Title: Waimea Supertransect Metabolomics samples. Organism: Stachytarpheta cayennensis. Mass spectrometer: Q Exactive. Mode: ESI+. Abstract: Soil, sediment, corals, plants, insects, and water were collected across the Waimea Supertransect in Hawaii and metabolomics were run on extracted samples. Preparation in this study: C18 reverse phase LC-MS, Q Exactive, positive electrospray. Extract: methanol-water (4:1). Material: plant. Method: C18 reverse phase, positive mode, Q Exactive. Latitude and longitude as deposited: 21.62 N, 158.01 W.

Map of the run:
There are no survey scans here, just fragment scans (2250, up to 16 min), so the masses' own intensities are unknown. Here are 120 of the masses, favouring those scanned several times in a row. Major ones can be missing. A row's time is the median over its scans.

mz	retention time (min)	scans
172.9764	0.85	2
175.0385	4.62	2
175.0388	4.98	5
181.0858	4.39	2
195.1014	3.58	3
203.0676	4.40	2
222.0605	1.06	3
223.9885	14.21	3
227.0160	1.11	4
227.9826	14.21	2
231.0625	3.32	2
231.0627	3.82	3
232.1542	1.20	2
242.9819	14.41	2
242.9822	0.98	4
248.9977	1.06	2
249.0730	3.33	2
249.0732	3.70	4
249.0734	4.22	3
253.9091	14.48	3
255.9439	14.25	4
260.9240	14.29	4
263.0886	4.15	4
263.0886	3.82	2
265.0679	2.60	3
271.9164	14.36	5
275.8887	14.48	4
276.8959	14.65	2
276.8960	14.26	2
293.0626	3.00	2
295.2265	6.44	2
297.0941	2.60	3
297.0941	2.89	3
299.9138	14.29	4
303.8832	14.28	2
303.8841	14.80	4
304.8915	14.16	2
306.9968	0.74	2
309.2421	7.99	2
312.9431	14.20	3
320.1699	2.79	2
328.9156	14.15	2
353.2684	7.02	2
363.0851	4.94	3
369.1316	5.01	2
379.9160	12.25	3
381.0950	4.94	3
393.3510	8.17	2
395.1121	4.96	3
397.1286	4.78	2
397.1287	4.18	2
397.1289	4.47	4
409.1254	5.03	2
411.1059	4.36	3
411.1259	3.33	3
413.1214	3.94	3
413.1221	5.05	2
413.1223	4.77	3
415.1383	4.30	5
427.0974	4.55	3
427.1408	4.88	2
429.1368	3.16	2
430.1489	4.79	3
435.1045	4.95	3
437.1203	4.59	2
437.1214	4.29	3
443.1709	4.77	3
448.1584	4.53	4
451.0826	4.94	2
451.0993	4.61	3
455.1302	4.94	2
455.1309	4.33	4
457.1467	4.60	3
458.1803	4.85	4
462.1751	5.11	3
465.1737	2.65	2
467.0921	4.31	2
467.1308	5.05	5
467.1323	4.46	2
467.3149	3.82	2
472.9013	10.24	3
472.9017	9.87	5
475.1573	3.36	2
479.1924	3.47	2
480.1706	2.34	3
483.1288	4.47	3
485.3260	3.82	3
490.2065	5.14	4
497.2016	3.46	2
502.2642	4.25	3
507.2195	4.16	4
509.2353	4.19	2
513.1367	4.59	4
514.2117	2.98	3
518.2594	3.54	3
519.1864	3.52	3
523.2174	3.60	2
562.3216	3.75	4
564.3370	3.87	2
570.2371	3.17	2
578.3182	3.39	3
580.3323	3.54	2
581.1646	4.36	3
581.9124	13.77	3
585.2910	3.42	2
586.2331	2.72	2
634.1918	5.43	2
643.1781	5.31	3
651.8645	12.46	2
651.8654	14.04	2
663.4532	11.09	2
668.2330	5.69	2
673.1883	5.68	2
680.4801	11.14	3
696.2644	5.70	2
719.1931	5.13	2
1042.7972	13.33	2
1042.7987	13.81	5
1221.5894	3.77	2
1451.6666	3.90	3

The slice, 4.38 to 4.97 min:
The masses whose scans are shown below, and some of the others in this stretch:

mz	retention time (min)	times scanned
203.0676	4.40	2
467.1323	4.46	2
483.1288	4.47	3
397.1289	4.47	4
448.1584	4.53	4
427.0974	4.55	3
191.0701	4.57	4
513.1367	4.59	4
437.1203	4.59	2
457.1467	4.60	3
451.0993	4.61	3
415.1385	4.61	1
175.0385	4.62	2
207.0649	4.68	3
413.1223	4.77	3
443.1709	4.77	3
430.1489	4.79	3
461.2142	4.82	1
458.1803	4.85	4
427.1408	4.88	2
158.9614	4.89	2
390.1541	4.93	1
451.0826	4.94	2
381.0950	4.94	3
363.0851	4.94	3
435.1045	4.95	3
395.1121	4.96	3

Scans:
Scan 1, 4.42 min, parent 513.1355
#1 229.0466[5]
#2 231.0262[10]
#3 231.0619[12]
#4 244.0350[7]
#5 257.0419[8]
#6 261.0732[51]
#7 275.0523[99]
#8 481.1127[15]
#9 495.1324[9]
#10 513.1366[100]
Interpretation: C24H26NaO11+; most likely C24H26O11 as [M+Na]+. No structure assigned.
Assigned peaks:
- 229.0466 = C11H10NaO4+
- 231.0262 = C10H8NaO5+
- 257.0419 = C12H10NaO5+
- 261.0732 = C12H14NaO5+
- 275.0523 = C12H12NaO6+
- 481.1127 = C23H22NaO10+ (CH4O lost)
- 513.1366 = precursor

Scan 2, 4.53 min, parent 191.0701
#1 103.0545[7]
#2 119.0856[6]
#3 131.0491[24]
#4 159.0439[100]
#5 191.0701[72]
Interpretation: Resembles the [M+H-H2O]+ spectrum of Sinapyl alcohol (COc1cc(C=CCO)cc(OC)c1O, m/z 193.0859); the precursor differs by -H2. Ion formula C11H11O3+. The scaffold is a hypothesis.
Assigned peaks:
- 103.0545 = C8H7+ (C3H4O3 lost)
- 119.0856 = C9H11+ (C2O3 lost)
- 131.0491 = C9H7O+ (C2H4O2 lost)
- 159.0439 = C10H7O2+ (CH4O lost)
- 191.0701 = precursor

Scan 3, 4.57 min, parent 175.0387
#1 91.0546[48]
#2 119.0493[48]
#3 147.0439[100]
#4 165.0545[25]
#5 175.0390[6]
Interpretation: Ion formula C10H7O3+; adduct and structure open.
Assigned peaks:
- 91.0546 = C7H7+ (C3O3 lost)
- 119.0493 = C8H7O+ (C2O2 lost)
- 147.0439 = C9H7O2+ (CO lost)
- 175.0390 = precursor

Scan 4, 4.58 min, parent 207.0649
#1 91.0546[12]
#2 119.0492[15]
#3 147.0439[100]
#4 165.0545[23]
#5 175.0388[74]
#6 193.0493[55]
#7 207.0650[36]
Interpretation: Ion formula C11H11O4+; adduct and structure open.
Assigned peaks:
- 91.0546 = C7H7+
- 119.0492 = C8H7O+ (C3H4O3 lost)
- 147.0439 = C9H7O2+ (C2H4O2 lost)
- 165.0545 = C9H9O3+ (C2H2O lost)
- 175.0388 = C10H7O3+ (CH4O lost)
- 193.0493 = C10H9O4+ (CH2 lost)
- 207.0650 = precursor

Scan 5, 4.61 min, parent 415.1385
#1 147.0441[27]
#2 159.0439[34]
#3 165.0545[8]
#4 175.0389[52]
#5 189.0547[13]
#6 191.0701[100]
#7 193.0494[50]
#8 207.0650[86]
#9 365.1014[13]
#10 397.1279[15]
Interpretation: Ion formula C22H23O8+; adduct and structure open.
Assigned peaks:
- 147.0441 = C9H7O2+
- 159.0439 = C10H7O2+
- 165.0545 = C9H9O3+
- 175.0389 = C10H7O3+
- 189.0547 = C11H9O3+
- 191.0701 = C11H11O3+
- 193.0494 = C10H9O4+
- 207.0650 = C11H11O4+
- 365.1014 = C21H17O6+
- 397.1279 = C22H21O7+ (H2O lost)

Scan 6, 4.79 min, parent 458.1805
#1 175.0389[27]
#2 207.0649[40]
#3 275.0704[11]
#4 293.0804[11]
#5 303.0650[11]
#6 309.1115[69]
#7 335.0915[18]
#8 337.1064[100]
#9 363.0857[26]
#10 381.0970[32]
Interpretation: Ion formula probably C24H28NO8+.

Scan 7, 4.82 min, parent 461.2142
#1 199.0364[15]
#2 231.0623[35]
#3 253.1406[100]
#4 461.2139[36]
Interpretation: Ion formula probably C23H34NaO8+.
Assigned peaks:
- 199.0364 = C10H8NaO3+
- 231.0623 = C11H12NaO4+
- 253.1406 = C12H22NaO4+
- 461.2139 = precursor

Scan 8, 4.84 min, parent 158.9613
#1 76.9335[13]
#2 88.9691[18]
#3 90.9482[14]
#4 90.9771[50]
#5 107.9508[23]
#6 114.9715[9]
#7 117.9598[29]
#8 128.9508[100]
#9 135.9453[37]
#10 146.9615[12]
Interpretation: Likely salt cluster ion.

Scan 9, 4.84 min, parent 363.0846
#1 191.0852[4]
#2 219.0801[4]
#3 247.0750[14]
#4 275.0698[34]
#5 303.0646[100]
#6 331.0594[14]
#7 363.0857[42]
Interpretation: Ion formula probably C21H15O6+.

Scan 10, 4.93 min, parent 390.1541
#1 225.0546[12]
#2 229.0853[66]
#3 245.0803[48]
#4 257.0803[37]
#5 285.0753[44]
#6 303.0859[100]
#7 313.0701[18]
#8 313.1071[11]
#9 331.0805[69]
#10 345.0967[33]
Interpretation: C20H24NO7+; most likely C20H20O7 as [M+NH4]+. No structure assigned.
Assigned peaks:
- 225.0546 = C14H9O3+
- 229.0853 = C14H13O3+
- 245.0803 = C14H13O4+
- 257.0803 = C15H13O4+
- 285.0753 = C16H13O5+
- 303.0859 = C16H15O6+ (C4H9NO lost)
- 313.1071 = C18H17O5+ (C2H7NO2 lost)
- 345.0967 = C18H17O7+ (C2H7N lost)

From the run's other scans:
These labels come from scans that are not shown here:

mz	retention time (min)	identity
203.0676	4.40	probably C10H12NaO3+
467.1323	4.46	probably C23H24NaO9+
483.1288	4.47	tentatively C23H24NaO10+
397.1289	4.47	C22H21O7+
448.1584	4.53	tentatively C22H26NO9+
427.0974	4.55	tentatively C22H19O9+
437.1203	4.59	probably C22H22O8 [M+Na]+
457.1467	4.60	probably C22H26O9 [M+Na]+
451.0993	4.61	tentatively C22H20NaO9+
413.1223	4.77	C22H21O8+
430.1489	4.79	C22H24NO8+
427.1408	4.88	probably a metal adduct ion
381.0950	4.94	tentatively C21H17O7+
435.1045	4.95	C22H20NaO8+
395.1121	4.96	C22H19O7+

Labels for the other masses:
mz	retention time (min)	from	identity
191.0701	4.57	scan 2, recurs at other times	C11H11O3+ (perhaps background, or a peak's tail)
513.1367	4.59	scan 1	probably C24H26O11 [M+Na]+
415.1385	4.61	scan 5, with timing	probably [M+H]+ of the molecule that gives 437.1203 (C22H22O8)
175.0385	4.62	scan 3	C10H7O3+
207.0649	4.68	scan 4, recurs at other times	C11H11O4+ (perhaps background, or a peak's tail)
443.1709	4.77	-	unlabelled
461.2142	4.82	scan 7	tentatively C23H34NaO8+
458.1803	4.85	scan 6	tentatively C24H28NO8+
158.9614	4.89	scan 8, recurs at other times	probably a salt cluster ion (perhaps background, or a peak's tail)
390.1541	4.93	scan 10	probably C20H20O7 [M+NH4]+
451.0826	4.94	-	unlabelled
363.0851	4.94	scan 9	tentatively C21H15O6+

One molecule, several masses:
- At 4.59 min, 2 masses probably come from one molecule, C22H22O8: 437.1203 [M+Na]+ and 415.1385 [M+H]+.